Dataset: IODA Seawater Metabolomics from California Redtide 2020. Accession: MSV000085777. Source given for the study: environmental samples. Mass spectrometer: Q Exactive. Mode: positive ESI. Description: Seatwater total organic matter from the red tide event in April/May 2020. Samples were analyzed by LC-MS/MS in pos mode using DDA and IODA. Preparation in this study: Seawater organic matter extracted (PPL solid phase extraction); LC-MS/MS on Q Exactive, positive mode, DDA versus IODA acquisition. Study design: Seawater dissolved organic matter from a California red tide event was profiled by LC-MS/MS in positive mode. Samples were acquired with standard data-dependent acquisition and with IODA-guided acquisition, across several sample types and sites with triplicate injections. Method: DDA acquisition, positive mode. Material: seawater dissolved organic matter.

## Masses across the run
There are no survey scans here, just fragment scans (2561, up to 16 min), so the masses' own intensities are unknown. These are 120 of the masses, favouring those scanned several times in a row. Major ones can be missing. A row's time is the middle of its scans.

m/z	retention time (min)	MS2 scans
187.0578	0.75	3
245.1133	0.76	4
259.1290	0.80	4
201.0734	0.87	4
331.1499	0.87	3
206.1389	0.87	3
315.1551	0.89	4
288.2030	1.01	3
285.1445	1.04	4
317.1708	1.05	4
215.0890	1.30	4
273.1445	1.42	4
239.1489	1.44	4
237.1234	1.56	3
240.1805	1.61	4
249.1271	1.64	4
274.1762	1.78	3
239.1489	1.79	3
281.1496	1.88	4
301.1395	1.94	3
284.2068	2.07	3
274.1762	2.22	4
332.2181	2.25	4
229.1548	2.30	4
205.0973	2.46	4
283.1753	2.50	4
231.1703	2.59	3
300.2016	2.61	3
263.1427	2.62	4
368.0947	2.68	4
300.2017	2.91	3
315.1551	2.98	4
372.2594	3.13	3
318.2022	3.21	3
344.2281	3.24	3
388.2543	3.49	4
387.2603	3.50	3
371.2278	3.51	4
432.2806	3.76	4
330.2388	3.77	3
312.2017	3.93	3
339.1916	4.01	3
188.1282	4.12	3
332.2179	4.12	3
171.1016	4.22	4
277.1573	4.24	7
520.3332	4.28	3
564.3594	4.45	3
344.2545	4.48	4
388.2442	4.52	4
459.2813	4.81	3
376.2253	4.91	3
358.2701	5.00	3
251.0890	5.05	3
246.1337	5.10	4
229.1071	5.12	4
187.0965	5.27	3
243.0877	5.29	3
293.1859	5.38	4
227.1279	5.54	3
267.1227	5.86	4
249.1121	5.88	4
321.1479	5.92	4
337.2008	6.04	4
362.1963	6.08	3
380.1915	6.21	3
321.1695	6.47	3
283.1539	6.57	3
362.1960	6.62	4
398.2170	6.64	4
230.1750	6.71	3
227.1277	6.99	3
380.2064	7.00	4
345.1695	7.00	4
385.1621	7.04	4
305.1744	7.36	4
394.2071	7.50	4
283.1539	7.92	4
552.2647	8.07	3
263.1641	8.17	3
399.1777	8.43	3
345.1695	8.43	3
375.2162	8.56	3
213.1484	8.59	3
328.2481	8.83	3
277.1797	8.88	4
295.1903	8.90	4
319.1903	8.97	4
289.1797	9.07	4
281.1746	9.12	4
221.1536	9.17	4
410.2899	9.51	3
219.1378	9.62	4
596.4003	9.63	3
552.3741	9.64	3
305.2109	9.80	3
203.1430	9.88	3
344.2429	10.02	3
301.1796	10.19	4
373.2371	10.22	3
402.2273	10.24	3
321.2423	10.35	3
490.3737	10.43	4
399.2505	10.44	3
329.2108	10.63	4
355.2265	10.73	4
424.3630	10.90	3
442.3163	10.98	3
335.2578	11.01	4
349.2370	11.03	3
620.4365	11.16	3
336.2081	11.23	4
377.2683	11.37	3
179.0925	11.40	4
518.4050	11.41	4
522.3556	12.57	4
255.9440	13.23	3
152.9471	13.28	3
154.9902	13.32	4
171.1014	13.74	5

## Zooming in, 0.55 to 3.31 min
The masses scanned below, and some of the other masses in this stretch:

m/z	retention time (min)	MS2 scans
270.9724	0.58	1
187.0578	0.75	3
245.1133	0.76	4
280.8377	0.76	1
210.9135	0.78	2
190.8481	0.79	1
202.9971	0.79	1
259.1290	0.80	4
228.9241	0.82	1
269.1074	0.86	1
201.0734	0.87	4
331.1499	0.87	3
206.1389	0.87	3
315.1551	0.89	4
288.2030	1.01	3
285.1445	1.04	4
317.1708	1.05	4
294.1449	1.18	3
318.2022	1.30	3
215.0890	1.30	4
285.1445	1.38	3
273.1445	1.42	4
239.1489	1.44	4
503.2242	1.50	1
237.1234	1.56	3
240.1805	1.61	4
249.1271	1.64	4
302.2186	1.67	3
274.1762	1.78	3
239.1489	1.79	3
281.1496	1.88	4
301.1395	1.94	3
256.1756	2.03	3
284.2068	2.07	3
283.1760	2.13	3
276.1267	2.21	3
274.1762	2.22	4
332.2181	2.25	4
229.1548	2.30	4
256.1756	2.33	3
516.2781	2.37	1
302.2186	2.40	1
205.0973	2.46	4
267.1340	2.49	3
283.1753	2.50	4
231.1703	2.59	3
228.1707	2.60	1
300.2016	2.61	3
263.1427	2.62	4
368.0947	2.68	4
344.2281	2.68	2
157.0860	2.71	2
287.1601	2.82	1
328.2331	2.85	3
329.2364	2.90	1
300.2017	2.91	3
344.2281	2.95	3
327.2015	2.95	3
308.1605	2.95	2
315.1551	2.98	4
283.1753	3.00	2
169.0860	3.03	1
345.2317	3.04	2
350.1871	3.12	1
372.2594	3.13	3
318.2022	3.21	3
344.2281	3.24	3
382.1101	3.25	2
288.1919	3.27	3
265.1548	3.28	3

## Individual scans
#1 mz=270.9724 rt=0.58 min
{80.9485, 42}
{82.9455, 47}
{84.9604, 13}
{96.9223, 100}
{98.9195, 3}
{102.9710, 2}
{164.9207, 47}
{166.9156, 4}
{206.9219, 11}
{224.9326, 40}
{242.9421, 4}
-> Reads as inorganic or metal-containing ion.

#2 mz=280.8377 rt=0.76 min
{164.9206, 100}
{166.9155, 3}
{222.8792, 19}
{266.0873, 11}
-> Reads as inorganic or metal-containing ion.

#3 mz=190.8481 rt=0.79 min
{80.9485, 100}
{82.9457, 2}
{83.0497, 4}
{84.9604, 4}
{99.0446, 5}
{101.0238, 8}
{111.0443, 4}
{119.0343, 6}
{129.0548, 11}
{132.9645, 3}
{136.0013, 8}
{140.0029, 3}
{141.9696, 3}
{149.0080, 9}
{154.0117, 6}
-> No confident match or formula.

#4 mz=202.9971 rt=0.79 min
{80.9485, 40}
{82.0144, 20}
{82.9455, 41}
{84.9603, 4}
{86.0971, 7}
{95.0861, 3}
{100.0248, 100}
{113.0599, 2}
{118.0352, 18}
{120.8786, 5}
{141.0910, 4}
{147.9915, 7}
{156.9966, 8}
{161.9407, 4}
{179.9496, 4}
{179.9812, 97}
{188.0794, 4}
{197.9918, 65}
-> Reads as magnesium adduct ion (MgC4H7N2O4S+).

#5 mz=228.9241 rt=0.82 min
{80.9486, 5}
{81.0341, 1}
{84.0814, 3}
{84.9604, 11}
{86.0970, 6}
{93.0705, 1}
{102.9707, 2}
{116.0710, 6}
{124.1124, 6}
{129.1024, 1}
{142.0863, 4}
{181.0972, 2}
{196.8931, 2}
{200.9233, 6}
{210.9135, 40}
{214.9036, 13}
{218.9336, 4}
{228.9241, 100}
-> Mass differences fit H2O to 210.9135.

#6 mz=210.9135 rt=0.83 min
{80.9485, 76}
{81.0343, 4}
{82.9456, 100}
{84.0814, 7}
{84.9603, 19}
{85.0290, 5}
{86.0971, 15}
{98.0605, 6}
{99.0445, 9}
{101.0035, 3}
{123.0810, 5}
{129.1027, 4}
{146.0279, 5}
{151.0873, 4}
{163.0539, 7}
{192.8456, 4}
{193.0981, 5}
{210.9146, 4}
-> Unassigned.

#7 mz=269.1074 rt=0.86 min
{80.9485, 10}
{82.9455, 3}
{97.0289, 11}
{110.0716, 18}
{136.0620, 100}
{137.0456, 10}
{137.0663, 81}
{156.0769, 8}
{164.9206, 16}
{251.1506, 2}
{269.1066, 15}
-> Mass differences fit C5H8O4 to 137.0663. Low-mass fragments fit 156.0769 C6H10N3O2+, 137.0456 C5H5N4O+, 110.0716 C5H8N3+, 97.0289 C5H5O2+. Possible markers: 110.0716 (histidine immonium).

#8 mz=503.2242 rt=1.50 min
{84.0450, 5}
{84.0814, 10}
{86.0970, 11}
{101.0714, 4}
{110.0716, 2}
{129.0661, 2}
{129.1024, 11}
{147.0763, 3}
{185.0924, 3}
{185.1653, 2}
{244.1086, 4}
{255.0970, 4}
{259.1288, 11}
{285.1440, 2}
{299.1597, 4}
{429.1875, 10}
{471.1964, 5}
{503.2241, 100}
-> Formula candidates: C22H35N2O11+ 0.24. Low-mass fragments fit 147.0763 C5H11N2O3+, 129.1024 C6H13N2O+, 129.0661 C5H9N2O2+, 110.0716 C5H8N3+, 101.0714 C4H9N2O+, 86.0970 C5H12N+, 84.0814 C5H10N+, 84.0450 C4H6NO+. Possible markers: 110.0716 (histidine immonium), 86.0970 (leucine or isoleucine immonium), 84.0814 (lysine or pipecolate immonium).

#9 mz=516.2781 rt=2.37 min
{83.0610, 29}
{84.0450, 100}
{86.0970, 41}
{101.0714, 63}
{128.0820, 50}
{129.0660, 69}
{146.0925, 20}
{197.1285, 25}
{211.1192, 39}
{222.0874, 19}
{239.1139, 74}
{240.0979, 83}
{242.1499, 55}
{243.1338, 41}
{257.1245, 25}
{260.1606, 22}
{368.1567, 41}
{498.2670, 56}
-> Ion C21H38N7O8+, likely [M+H]+ of C21H37N7O8; structure open. Likely class: Polypeptides.
Structure candidates for C21H37N7O8 [M+H]+, most likely first:
CC(C)CC(NC(=O)C(CCC(N)=O)NC(=O)C(CCC(N)=O)NC(=O)C(N)CCC(N)=O)C(=O)O (in silico), p=7%
CCC(C)C(NC(=O)C(CCC(N)=O)NC(=O)C(CCC(N)=O)NC(=O)C(N)CCC(N)=O)C(=O)O (in silico), p=5%
something else, p=88%
Peaks:
m/z 83.0610 C4H7N2+
m/z 84.0450 C4H6NO+
m/z 86.0970 C5H12N+
m/z 101.0714 C4H9N2O+
m/z 128.0820 C5H10N3O+
m/z 129.0660 C5H9N2O2+
m/z 146.0925 C5H12N3O2+
m/z 197.1285 C10H17N2O2+
m/z 211.1192 C9H15N4O2+
m/z 222.0874 C10H12N3O3+
m/z 240.0979 C10H14N3O4+
m/z 242.1499 C11H20N3O3+
m/z 243.1338 C11H19N2O4+
m/z 257.1245 C10H17N4O4+
m/z 260.1606 C11H22N3O4+
m/z 368.1567 C15H22N5O6+
m/z 498.2670 C21H36N7O7+ (H2O lost)

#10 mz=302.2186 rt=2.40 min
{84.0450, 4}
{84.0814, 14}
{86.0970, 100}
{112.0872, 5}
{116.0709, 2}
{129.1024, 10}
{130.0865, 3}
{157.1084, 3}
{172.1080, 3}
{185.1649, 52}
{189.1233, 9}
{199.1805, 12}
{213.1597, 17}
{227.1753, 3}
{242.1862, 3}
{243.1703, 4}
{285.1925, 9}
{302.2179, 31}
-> Ion C13H28N5O3+, likely [M+H]+ of C13H27N5O3; structure open. Likely class: Carboxylic acids and derivatives.
Peaks:
m/z 84.0814 C5H10N+
m/z 86.0970 C5H12N+
m/z 112.0872 C5H10N3+
m/z 129.1024 C6H13N2O+
m/z 185.1649 C10H21N2O+
m/z 189.1233 C8H17N2O3+
m/z 199.1805 C11H23N2O+
m/z 213.1597 C11H21N2O2+ (C2H7N3O lost)
m/z 285.1925 C13H25N4O3+ (NH3 lost)
m/z 302.2179 C13H28N5O3+ (precursor)

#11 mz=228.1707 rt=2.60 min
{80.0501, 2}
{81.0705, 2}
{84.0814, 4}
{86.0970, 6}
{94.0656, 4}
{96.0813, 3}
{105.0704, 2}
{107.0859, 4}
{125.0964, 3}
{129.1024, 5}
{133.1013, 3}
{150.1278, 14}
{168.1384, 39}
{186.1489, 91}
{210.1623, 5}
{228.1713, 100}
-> Best ion formula, uncertain: C11H22N3O2+.
Peaks:
m/z 84.0814 C5H10N+
m/z 86.0970 C5H12N+
m/z 94.0656 C6H8N+
m/z 107.0859 C8H11+
m/z 129.1024 C6H13N2O+ (C5H9NO lost)
m/z 150.1278 C10H16N+ (CH6N2O2 lost)
m/z 168.1384 C10H18NO+ (CH4N2O lost)
m/z 186.1489 C10H20NO2+ (CH2N2 lost)
m/z 228.1713 C11H22N3O2+ (precursor)

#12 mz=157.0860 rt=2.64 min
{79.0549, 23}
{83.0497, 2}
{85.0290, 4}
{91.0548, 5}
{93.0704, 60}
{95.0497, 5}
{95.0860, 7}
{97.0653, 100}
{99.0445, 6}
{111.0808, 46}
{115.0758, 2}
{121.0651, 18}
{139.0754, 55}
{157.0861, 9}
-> Ion C8H13O3+, likely [M+H]+ of C8H12O3; structure open. Likely class: Lactones.
Structure candidates for C8H12O3 [M+H]+, most likely first:
4-(3-oxobutyl)oxolan-2-one, CC(=O)CCC1COC(=O)C1, p=7%
5-(3-oxobutyl)oxolan-2-one, CC(=O)CCC1CCC(=O)O1, p=7%
5,5-dimethyl-3,3a,6,6a-tetrahydrofuro[3,2-b]furan-2-one, CC1(C)CC2OC(=O)CC2O1, p=6%
something else, p=80%
Peaks:
m/z 79.0549 C6H7+ (C2H6O3 lost)
m/z 91.0548 C7H7+
m/z 93.0704 C7H9+ (CH2O2 + H2O lost)
m/z 95.0497 C6H7O+ (C2H6O2 lost)
m/z 95.0860 C7H11+ (CH2O3 lost)
m/z 97.0653 C6H9O+ (C2H4O2 lost)
m/z 99.0445 C5H7O2+ (C3H6O lost)
m/z 111.0808 C7H11O+ (CH2O2 lost)
m/z 121.0651 C8H9O+ (2 H2O lost)
m/z 139.0754 C8H11O2+ (H2O lost)
m/z 157.0861 C8H13O3+ (precursor)

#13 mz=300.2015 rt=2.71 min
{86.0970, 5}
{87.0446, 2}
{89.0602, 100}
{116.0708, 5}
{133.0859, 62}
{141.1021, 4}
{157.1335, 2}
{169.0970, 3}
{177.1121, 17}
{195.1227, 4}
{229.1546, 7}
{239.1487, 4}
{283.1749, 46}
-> Hexaethylene glycol, OCCOCCOCCOCCOCCOCCO; C12H26O7, [M+NH4]+. No standard was run. Likely class: Organooxygen compounds.
Structure candidates for C12H26O7 [M+NH4]+, most likely first:
Hexaethylene glycol, OCCOCCOCCOCCOCCOCCO, p=94%
something else, p=6%
Peaks:
m/z 89.0602 C4H9O2+
m/z 283.1749 C12H27O7+ (NH3 lost)

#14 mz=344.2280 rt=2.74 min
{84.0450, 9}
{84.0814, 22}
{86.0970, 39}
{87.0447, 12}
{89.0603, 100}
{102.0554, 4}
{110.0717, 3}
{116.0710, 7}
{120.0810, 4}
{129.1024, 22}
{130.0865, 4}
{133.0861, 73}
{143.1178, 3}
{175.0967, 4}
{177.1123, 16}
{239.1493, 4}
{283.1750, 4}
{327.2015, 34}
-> Composition C14H34NO8+; not identified further. Likely class: Organooxygen compounds.
Peaks:
m/z 87.0447 C4H7O2+
m/z 89.0603 C4H9O2+
m/z 177.1123 C8H17O4+
m/z 239.1493 C10H23O6+
m/z 327.2015 C14H31O8+ (NH3 lost)

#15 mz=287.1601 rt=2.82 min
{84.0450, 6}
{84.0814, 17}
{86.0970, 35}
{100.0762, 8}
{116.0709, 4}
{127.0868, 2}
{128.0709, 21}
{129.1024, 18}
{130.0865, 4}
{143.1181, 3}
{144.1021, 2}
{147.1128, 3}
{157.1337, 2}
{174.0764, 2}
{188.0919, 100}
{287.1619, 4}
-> Best ion formula, uncertain: C13H23N2O5+.
Peaks:
m/z 84.0450 C4H6NO+
m/z 84.0814 C5H10N+
m/z 86.0970 C5H12N+
m/z 100.0762 C5H10NO+
m/z 116.0709 C5H10NO2+
m/z 128.0709 C6H10NO2+
m/z 129.1024 C6H13N2O+
m/z 188.0919 C8H14NO4+ (C5H9NO lost)
m/z 287.1619 C13H23N2O5+ (precursor)

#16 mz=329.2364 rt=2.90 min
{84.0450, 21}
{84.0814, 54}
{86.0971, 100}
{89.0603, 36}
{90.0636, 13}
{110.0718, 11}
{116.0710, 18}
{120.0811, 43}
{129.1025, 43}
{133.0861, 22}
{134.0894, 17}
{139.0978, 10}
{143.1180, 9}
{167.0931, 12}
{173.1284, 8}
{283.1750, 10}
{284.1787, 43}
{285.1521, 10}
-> Best ion formula, uncertain: C14H34NO7+. What was isolated is the M+1 isotope of that ion.

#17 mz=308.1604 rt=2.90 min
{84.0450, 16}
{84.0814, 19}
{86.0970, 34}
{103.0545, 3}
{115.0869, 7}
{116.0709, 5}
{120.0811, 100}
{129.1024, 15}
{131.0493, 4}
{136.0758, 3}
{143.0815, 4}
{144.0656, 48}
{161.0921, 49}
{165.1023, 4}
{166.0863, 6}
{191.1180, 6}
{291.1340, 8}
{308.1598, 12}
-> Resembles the [M+H]+ spectrum of Phe-Gln (NC(=O)CCC(NC(=O)C(N)Cc1ccccc1)C(=O)O, m/z 294.1448); the precursor differs by +CH2. 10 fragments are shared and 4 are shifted. Formula C15H21N3O4, [M+H]+. The link is tentative.
Peaks:
m/z 84.0450 C4H6NO+
m/z 84.0814 C5H10N+
m/z 86.0970 C5H12N+
m/z 115.0869 C5H11N2O+
m/z 120.0811 C8H10N+
m/z 129.1024 C6H13N2O+
m/z 131.0493 C9H7O+
m/z 144.0656 C6H10NO3+
m/z 161.0921 C6H13N2O3+
m/z 165.1023 C9H13N2O+
m/z 191.1180 C11H15N2O+
m/z 291.1340 C15H19N2O4+ (NH3 lost)
m/z 308.1598 C15H22N3O4+ (precursor)

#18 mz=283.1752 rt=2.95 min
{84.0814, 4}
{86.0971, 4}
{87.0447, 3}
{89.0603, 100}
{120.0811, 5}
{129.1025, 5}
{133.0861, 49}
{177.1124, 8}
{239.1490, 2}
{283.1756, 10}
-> [M+H]+ of Hexaethylene glycol (C12H26O7); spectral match. OCCOCCOCCOCCOCCOCCO. Belongs to Organooxygen compounds.
Peaks:
m/z 87.0447 C4H7O2+
m/z 89.0603 C4H9O2+
m/z 177.1124 C8H17O4+
m/z 239.1490 C10H23O6+ (C2H4O lost)
m/z 283.1756 C12H27O7+ (precursor)

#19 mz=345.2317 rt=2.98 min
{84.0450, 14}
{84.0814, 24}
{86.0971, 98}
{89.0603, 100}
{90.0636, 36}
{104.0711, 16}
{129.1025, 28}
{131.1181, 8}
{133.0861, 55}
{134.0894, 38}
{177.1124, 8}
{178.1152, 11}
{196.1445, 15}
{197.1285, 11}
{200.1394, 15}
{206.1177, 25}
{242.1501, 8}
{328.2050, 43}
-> Composition C14H34NO8+; not identified further. Likely class: Organooxygen compounds. What was isolated is the M+1 isotope of that ion.

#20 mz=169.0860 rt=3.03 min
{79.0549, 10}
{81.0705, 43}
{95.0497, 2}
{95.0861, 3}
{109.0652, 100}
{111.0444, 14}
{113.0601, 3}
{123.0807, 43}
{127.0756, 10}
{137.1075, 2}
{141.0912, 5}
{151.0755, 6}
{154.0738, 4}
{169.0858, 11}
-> Ion C9H13O3+, likely [M+H]+ of C9H12O3; structure open.
Structure candidates for C9H12O3 [M+H]+, most likely first:
3-methyl-2-(3-oxobutyl)-2H-furan-5-one, CC(=O)CCC1OC(=O)C=C1C, p=14%
3,5-dimethyl-5-(2-oxopropyl)furan-2-one, CC(=O)CC1(C)C=C(C)C(=O)O1, p=14%
CC(=O)CCC1=C(C)COC1=O (in silico), p=5%
something else, p=67%
Peaks:
m/z 79.0549 C6H7+ (C3H6O3 lost)
m/z 81.0705 C6H9+ (C3H4O3 lost)
m/z 109.0652 C7H9O+ (C2H4O2 lost)
m/z 111.0444 C6H7O2+ (C3H6O lost)
m/z 127.0756 C7H11O2+ (C2H2O lost)
m/z 141.0912 C8H13O2+ (CO lost)
m/z 151.0755 C9H11O2+ (H2O lost)
m/z 169.0858 C9H13O3+ (precursor)

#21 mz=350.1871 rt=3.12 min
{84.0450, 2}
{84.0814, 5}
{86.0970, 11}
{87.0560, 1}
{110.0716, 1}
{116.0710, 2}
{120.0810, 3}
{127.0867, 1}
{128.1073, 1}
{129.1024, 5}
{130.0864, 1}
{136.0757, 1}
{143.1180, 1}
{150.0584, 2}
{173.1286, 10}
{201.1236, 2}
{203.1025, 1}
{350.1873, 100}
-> Low-mass fragments fit 173.1286 C8H17N2O2+, 143.1180 C7H15N2O+, 136.0757 C8H10NO+, 130.0864 C6H12NO2+, 129.1024 C6H13N2O+, 128.1073 C7H14NO+, 127.0867 C6H11N2O+, 120.0810 C8H10N+, 116.0710 C5H10NO2+, 110.0716 C5H8N3+, 87.0560 C3H7N2O+, 86.0970 C5H12N+, 84.0814 C5H10N+, 84.0450 C4H6NO+. Possible markers: 120.0810 (phenylalanine immonium), 86.0970 (leucine or isoleucine immonium), 84.0814 (lysine or pipecolate immonium).

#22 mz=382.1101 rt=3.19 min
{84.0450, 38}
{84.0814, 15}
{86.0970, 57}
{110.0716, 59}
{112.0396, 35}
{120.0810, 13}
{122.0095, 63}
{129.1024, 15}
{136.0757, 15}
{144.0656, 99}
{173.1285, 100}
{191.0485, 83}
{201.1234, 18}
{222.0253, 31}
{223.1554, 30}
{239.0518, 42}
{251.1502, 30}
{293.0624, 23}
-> Ion C13H24N3O6S2+, likely [M+H]+ of C13H23N3O6S2; structure open. Likely class: Carboxylic acids and derivatives.
Peaks:
m/z 84.0450 C4H6NO+
m/z 84.0814 C5H10N+
m/z 86.0970 C5H12N+
m/z 110.0716 C5H8N3+
m/z 112.0396 C5H6NO2+
m/z 120.0810 C8H10N+
m/z 129.1024 C6H13N2O+
m/z 136.0757 C8H10NO+
m/z 144.0656 C6H10NO3+
m/z 173.1285 C8H17N2O2+
m/z 191.0485 C6H11N2O3S+
m/z 201.1234 C9H17N2O3+
m/z 222.0253 C7H12NO3S2+
m/z 239.0518 C7H15N2O3S2+
m/z 251.1502 C11H23O6+
m/z 293.0624 C10H17N2O4S2+ (C3H7NO2 lost)

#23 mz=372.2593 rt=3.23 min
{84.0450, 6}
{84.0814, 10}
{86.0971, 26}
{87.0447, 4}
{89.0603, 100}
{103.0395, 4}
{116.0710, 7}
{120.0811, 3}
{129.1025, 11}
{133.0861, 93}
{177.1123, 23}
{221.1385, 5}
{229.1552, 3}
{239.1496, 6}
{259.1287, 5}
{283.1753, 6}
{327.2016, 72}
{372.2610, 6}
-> Composition C16H38NO8+; not identified further. Likely class: Organooxygen compounds.
Peaks:
m/z 89.0603 C4H9O2+
m/z 103.0395 C4H7O3+
m/z 177.1123 C8H17O4+
m/z 239.1496 C10H23O6+
m/z 283.1753 C12H27O7+ (C4H11NO lost)
m/z 327.2016 C14H31O8+ (C2H7N lost)
m/z 372.2610 C16H38NO8+ (precursor)

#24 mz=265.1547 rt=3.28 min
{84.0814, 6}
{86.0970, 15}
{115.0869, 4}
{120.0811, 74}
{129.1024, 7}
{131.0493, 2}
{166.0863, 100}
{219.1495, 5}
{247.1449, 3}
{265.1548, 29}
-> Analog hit: Glycyl-L-phenylalanine | NCC(=O)NC(Cc1ccccc1)C(=O)O | [M+H]+ | delta +42.0470 | +C3H6. 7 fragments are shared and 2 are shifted. So [M+H]+ of C14H20N2O3. The formula is firmer than the structure.
Peaks:
m/z 84.0814 C5H10N+
m/z 86.0970 C5H12N+
m/z 120.0811 C8H10N+
m/z 129.1024 C6H13N2O+
m/z 131.0493 C9H7O+
m/z 166.0863 C9H12NO2+ (C5H9NO lost)
m/z 219.1495 C13H19N2O+ (CH2O2 lost)
m/z 247.1449 C14H19N2O2+ (H2O lost)
m/z 265.1548 C14H21N2O3+ (precursor)

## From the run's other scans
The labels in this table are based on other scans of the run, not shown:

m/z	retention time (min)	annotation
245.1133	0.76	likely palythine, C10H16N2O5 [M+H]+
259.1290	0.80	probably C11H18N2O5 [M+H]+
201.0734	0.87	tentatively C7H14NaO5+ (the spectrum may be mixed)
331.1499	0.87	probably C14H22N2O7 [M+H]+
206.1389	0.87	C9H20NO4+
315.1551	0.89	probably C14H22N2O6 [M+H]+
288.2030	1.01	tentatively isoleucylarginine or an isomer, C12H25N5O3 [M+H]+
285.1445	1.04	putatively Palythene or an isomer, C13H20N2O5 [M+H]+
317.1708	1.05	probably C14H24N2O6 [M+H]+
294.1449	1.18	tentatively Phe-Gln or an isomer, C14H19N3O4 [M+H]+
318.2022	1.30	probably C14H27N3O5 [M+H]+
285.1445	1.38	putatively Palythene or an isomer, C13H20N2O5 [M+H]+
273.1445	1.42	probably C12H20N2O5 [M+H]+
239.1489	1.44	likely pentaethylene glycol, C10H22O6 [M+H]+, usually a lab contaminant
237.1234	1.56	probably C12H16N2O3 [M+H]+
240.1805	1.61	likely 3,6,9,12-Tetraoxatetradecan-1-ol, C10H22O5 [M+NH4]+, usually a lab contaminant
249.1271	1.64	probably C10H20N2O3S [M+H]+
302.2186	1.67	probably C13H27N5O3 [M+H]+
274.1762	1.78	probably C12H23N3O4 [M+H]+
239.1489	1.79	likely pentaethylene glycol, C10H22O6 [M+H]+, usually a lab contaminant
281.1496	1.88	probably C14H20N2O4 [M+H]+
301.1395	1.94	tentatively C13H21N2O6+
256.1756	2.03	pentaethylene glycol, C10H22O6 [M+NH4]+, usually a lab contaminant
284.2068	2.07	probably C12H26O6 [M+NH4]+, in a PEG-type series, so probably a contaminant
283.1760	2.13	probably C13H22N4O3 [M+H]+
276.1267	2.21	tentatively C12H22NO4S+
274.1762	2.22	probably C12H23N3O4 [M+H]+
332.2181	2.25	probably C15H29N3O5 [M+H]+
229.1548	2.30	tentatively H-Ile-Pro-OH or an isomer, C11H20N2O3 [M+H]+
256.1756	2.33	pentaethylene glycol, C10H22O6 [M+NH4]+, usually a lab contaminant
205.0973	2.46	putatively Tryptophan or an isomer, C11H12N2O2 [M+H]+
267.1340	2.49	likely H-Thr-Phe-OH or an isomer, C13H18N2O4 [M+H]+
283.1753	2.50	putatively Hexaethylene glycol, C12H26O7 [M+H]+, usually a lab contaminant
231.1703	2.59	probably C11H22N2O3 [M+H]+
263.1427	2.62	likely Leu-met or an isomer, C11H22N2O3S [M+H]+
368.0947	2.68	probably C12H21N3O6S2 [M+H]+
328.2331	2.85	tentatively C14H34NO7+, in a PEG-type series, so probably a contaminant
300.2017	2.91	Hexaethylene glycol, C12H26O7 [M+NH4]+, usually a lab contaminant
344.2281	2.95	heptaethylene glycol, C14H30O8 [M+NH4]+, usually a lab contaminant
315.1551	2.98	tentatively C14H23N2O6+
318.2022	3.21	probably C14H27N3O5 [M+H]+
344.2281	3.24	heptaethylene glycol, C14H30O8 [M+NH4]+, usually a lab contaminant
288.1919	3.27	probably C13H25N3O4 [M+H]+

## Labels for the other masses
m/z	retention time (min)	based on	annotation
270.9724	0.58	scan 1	probably an inorganic or metal-containing ion
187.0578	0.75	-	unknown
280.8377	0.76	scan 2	probably an inorganic or metal-containing ion
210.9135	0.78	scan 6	unknown
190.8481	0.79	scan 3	unknown
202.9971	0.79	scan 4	probably a magnesium adduct ion
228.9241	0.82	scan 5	unknown
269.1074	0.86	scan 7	unknown
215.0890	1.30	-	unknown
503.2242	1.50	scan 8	unknown
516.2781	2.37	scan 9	probably C21H37N7O8 [M+H]+
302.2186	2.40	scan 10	probably C13H27N5O3 [M+H]+
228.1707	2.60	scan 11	tentatively C11H22N3O2+
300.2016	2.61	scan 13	Hexaethylene glycol, C12H26O7 [M+NH4]+, usually a lab contaminant
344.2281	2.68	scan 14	C14H34NO8+, in a PEG-type series, so probably a contaminant
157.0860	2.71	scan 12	probably C8H12O3 [M+H]+
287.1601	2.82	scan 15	tentatively C13H23N2O5+
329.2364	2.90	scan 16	perhaps an isotope peak of C14H34NO7+
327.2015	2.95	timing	probably [M+H]+ of the molecule that gives 344.2281 (heptaethylene glycol), usually a lab contaminant
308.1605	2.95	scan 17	probably C15H21N3O4 [M+H]+
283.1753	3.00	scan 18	putatively Hexaethylene glycol, C12H26O7 [M+H]+, usually a lab contaminant
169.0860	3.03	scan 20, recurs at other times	probably C9H12O3 [M+H]+ (perhaps background, or a peak's tail)
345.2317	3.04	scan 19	perhaps an isotope peak of C14H34NO8+
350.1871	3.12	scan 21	unknown
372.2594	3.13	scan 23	C16H38NO8+, in a PEG-type series, so probably a contaminant
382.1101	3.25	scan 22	probably C13H23N3O6S2 [M+H]+
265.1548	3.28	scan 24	probably C14H20N2O3 [M+H]+

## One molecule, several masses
- At 2.95 min, 2 masses probably come from one molecule, heptaethylene glycol (C14H30O8), usually a lab contaminant: 344.2281 [M+NH4]+ and 327.2015 [M+H]+.